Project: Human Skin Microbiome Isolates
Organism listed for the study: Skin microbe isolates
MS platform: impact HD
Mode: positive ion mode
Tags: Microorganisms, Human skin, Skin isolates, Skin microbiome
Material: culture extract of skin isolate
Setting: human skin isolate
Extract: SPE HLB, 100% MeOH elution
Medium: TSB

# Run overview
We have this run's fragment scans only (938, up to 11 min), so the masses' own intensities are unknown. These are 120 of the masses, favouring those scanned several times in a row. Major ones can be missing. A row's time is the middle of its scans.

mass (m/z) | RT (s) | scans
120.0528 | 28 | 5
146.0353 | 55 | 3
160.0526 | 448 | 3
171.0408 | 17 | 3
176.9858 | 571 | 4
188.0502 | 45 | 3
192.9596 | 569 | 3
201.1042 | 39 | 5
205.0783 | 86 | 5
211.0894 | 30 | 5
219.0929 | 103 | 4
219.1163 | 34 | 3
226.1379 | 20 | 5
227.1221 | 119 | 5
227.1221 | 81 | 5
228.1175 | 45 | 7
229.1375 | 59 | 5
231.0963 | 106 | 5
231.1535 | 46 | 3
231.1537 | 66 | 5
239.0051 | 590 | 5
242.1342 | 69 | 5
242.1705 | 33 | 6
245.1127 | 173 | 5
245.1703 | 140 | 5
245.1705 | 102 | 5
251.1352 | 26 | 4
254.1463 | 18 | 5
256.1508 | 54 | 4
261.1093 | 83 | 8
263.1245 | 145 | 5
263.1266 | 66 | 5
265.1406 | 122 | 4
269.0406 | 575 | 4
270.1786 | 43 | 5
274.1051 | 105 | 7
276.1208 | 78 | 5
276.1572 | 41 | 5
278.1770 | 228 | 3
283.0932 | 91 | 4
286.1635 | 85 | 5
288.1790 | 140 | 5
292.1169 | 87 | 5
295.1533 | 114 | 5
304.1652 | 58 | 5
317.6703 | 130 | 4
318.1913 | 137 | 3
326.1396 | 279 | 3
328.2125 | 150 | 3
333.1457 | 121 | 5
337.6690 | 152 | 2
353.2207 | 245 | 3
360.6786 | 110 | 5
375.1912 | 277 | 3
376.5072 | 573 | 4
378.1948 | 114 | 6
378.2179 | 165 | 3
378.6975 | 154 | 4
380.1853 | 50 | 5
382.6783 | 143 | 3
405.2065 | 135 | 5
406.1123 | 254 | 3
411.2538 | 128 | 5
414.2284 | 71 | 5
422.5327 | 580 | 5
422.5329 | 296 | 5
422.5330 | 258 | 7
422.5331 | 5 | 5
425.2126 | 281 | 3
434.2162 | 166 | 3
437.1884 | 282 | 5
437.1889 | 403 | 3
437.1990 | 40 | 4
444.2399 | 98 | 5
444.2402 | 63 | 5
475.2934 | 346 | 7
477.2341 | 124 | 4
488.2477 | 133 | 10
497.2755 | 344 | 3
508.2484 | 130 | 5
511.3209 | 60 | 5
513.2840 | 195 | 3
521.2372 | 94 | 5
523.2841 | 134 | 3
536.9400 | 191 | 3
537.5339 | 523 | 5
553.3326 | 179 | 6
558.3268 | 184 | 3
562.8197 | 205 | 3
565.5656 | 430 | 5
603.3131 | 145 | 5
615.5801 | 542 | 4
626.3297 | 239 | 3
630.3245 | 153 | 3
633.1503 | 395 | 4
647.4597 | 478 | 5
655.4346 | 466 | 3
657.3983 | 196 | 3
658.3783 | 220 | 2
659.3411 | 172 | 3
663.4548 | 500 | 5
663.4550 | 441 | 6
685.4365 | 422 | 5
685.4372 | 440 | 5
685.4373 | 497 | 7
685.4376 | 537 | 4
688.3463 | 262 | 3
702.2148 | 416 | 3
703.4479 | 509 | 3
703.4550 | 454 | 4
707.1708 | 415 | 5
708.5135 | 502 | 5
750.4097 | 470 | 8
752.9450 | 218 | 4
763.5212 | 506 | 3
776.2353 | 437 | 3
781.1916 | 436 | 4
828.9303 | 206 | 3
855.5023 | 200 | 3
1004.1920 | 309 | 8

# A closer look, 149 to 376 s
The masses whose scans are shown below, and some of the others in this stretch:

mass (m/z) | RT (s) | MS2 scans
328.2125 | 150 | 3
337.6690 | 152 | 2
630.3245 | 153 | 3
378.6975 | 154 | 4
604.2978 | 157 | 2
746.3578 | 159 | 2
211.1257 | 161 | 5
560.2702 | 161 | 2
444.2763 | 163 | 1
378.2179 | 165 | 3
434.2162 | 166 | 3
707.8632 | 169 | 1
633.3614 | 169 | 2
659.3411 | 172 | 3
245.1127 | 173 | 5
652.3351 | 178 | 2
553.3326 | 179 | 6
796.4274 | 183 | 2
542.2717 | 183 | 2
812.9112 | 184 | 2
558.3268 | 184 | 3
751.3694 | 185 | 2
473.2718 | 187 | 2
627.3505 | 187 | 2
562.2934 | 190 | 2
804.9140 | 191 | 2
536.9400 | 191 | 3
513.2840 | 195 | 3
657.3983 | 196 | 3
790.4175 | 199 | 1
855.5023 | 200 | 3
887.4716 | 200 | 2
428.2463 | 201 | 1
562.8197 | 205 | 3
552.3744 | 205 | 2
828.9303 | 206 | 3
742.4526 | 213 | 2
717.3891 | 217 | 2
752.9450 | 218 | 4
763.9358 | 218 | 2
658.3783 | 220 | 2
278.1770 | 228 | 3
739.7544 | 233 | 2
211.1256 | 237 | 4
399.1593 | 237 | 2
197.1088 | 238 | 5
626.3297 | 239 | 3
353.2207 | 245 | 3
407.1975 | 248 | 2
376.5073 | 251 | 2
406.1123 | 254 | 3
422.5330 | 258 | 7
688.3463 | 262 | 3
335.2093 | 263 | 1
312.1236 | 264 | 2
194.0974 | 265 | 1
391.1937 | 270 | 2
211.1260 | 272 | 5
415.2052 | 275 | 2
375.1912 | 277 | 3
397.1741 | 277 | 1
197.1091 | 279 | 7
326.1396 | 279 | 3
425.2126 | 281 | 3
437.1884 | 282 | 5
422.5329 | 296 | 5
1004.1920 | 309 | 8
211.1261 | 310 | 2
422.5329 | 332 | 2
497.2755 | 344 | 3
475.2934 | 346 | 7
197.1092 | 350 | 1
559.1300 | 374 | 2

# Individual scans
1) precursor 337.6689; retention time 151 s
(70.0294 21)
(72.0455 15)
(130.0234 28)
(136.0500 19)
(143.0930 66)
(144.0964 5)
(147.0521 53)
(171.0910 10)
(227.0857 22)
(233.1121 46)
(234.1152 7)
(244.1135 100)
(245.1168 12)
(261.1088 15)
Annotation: Fragments with one fitting formula: 136.0500 C6H6N3O+.

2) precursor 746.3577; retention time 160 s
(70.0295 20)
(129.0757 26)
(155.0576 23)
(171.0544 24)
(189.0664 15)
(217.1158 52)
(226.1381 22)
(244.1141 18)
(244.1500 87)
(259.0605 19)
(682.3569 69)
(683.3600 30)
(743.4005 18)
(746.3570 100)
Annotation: No annotation.

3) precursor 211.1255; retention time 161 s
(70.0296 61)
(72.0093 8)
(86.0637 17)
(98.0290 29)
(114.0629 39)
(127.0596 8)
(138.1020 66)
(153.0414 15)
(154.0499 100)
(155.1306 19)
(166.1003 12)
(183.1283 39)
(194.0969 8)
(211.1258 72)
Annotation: No annotation.

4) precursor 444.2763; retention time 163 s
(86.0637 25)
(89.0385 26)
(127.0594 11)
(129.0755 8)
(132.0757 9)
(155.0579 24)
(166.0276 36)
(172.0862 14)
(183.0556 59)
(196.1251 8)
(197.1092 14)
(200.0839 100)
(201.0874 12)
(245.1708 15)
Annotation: Fragments with one fitting formula: 89.0385 C7H5+.

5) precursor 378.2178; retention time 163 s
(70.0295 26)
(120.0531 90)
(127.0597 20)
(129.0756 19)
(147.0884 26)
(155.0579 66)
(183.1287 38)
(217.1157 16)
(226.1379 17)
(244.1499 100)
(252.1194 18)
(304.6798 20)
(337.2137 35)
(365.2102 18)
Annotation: No confident match or formula.

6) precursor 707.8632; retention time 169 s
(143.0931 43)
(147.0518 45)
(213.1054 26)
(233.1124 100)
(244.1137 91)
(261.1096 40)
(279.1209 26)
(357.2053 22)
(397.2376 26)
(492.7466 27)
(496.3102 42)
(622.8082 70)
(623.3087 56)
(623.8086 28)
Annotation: Fragments with one fitting formula: 143.0931 C5H11N4O+.

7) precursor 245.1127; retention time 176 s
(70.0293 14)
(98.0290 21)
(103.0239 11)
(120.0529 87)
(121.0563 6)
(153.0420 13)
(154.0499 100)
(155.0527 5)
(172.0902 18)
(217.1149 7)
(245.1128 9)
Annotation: Mass differences fit C3H9NO2 to 154.0499. Fragments with one fitting formula: 154.0499 C7H8NO3+.

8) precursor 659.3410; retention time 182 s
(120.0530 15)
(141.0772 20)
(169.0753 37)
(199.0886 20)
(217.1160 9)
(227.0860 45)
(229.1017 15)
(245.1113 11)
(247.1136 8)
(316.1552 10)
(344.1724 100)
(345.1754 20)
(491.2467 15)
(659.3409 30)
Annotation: Tentative composition C32H47N6O9+. The call may need more than this one scan. Estimated probability 0.76.
Possible structures for C32H46N6O9 [M+H]+ (probability): CC(N)C(=O)N1CCCC1C(=O)NC(Cc1ccccc1)C(=O)N1CCCC1C(=O)NC(CCC(=O)O)C(=O)NC(C(=O)O)C(C)C (in silico), p=17%; other, p=83%

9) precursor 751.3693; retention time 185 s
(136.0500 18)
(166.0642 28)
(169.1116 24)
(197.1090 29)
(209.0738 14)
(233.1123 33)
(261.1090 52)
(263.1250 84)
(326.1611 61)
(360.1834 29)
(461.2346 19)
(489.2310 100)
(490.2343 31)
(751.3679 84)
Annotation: Tentative composition C38H51N6O10+. The call may need more than this one scan. Estimated probability 0.53.
Possible structures for C38H50N6O10 [M+H]+ (probability): CC(C)C(NC(=O)C1CCCN1C(=O)C(N)Cc1ccc(O)cc1)C(=O)NC(CCC(=O)O)C(=O)N1CCCC1C(=O)NC(Cc1ccccc1)C(=O)O, p=35%; other, p=65%

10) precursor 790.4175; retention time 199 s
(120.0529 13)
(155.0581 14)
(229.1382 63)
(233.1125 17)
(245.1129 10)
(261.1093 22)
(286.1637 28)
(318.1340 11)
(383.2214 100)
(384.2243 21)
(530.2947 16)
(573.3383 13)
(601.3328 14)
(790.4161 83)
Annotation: Unassigned.

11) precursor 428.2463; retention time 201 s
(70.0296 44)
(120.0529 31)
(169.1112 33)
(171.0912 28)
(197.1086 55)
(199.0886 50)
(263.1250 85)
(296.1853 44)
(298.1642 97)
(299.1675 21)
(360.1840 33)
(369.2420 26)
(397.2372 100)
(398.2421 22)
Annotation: Mass differences fit C5H8 to 360.1840. Fragments with one fitting formula: 171.0912 C11H11N2+.

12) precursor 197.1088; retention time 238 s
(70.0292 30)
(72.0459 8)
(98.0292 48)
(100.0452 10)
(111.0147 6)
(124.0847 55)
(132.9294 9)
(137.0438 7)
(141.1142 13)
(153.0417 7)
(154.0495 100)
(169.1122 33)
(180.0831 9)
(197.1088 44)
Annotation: No annotation.

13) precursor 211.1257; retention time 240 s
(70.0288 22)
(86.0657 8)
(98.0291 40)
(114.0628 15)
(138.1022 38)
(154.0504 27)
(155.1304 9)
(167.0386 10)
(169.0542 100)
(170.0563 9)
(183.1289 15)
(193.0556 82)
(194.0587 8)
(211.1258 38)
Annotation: Not annotated.

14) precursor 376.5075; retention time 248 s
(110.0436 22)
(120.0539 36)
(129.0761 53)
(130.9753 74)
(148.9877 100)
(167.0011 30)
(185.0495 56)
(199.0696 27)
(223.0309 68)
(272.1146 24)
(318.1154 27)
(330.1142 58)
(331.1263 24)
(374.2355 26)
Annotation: Likely inorganic or metal-containing ion. A better scan would help confirm this. Estimated probability 0.78.

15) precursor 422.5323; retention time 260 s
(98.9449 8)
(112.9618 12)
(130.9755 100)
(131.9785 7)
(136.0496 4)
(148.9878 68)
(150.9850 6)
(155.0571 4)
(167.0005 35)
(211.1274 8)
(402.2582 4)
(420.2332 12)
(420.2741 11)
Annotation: Likely inorganic or metal-containing ion. Estimated probability 0.80.

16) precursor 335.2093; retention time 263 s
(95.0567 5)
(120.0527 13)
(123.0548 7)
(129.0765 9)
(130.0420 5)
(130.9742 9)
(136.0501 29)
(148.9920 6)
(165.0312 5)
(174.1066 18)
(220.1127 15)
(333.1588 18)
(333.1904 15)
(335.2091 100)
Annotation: Fragments with one fitting formula: 136.0501 C6H6N3O+, 123.0548 C6H7N2O+.

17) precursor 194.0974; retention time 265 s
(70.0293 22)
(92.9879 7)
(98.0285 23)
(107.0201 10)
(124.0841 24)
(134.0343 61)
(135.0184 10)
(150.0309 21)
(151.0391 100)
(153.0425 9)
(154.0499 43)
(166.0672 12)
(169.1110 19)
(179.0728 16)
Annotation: Unknown.

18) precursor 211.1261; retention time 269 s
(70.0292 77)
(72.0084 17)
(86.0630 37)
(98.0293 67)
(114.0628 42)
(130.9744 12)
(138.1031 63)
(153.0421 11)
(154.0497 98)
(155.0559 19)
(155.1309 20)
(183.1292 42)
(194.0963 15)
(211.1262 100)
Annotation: Unknown.

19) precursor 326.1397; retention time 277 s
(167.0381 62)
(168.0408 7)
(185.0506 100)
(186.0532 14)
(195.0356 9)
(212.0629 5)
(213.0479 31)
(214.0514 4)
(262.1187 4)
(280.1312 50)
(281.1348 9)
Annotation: Tentative composition C19H20NO4+. Much of the strong signal is not assigned to this ion.

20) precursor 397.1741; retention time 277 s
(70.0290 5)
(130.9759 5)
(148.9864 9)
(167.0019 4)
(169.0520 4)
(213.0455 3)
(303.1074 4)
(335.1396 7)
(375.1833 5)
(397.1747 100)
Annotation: Tentative composition C20H26N2NaO5+. A better scan would help confirm this.

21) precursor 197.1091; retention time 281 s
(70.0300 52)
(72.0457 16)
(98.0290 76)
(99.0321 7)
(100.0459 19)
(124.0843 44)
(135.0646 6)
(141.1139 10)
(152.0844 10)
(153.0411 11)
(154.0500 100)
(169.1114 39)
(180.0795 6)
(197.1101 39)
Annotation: Unassigned.

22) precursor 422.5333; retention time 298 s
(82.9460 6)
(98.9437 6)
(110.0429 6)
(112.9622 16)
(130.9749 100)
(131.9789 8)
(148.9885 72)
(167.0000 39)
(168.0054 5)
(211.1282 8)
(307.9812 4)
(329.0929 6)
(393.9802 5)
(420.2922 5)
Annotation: Likely inorganic or metal-containing ion. Estimated probability 0.80.

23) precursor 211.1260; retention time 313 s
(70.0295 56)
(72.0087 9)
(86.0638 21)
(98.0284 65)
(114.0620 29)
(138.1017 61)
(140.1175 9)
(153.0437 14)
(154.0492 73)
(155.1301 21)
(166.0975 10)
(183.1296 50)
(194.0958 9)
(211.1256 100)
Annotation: Mass differences fit CO to 183.1296.

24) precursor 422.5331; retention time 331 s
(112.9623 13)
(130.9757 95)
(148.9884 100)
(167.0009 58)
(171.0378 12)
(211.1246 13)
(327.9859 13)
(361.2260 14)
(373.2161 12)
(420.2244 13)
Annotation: Likely inorganic or metal-containing ion. Estimated probability 0.80.

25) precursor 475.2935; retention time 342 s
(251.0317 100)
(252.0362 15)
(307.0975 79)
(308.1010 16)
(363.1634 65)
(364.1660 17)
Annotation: Tentative composition C26H35N8O+. This ion alone may not settle the call. Much of the strong signal is not assigned to this ion.

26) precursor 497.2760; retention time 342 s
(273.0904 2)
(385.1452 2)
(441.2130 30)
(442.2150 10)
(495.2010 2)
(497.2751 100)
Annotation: Mass differences fit C4H8 to 441.2130. Tentative composition C26H34N8NaO+. A better scan would help confirm this. Estimated probability 0.78.

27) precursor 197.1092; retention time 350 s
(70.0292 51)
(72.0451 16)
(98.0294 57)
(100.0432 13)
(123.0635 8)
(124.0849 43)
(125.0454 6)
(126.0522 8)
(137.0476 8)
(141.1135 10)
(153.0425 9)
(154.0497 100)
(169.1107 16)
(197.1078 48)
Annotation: No annotation.

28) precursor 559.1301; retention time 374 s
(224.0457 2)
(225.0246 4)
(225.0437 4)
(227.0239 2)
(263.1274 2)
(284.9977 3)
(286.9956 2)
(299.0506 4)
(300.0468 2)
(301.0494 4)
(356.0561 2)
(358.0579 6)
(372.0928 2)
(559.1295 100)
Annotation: Tentative composition C26H25ClN6NaO3S+. A better scan would help confirm this. Estimated probability 0.69.
Possible structures for C26H25ClN6O3S [M+Na]+ (probability): N#CCCN(C1CCCC1)S(=O)(=O)c1ccc(Nc2ncc3c(n2)-c2ccc(Cl)cc2NC(=O)C3)cc1, p=8%; [C-]#[N+]CCN(C1CCCC1)S(=O)(=O)c1ccc(Nc2ncc3c(n2)-c2ccc(Cl)cc2NC(=O)C3)cc1, p=3%; other, p=89%

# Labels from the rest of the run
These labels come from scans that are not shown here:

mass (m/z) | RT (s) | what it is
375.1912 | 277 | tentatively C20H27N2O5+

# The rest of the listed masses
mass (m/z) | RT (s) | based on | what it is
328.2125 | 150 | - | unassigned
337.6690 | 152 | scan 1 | unassigned
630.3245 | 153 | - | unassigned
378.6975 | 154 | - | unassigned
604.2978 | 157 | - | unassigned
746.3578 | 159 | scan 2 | unassigned
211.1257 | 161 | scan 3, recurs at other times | unassigned (perhaps background, or a peak's tail)
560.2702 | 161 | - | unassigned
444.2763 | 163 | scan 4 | unassigned
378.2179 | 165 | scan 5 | unassigned
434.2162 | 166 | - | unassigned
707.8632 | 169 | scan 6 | unassigned
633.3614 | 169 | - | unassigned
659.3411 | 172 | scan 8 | tentatively C32H47N6O9+
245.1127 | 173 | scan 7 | unassigned
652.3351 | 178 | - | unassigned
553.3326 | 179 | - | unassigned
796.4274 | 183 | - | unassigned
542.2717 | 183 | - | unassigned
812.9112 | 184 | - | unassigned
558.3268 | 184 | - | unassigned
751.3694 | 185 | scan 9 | tentatively C38H51N6O10+
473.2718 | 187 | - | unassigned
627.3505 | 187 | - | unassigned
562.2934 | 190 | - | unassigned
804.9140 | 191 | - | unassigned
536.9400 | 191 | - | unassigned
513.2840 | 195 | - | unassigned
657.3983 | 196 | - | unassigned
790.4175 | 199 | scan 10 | unassigned
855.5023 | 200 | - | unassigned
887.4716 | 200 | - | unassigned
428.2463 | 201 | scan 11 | unassigned
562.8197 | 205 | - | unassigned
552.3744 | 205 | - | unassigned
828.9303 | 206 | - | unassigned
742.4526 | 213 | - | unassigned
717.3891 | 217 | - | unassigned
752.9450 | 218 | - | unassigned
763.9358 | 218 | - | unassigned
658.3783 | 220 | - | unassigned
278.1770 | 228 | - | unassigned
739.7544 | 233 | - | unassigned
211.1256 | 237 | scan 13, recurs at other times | unassigned (perhaps background, or a peak's tail)
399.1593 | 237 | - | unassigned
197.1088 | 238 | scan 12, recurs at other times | unassigned (perhaps background, or a peak's tail)
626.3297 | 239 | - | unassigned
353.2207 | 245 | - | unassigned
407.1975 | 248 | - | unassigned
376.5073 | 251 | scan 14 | probably an inorganic or metal-containing ion
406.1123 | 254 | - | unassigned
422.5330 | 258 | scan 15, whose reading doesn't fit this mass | unassigned
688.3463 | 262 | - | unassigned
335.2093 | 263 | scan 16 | unassigned
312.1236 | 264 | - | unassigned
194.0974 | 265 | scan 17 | unassigned
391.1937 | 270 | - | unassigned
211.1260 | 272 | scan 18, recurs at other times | unassigned (perhaps background, or a peak's tail)
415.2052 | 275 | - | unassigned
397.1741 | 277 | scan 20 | tentatively C20H26N2NaO5+
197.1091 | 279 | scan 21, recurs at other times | unassigned (perhaps background, or a peak's tail)
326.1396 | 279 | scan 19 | tentatively C19H20NO4+ (the spectrum may be mixed)
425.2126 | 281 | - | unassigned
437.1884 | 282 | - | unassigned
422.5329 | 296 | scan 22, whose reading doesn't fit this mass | unassigned
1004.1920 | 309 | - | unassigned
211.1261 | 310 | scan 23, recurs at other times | unassigned (perhaps background, or a peak's tail)
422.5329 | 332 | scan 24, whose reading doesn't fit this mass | unassigned
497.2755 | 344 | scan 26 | tentatively C26H34N8NaO+
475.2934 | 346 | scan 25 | tentatively C26H35N8O+ (the spectrum may be mixed)
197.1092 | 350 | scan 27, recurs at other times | unassigned (perhaps background, or a peak's tail)
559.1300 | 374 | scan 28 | tentatively C26H25ClN6NaO3S+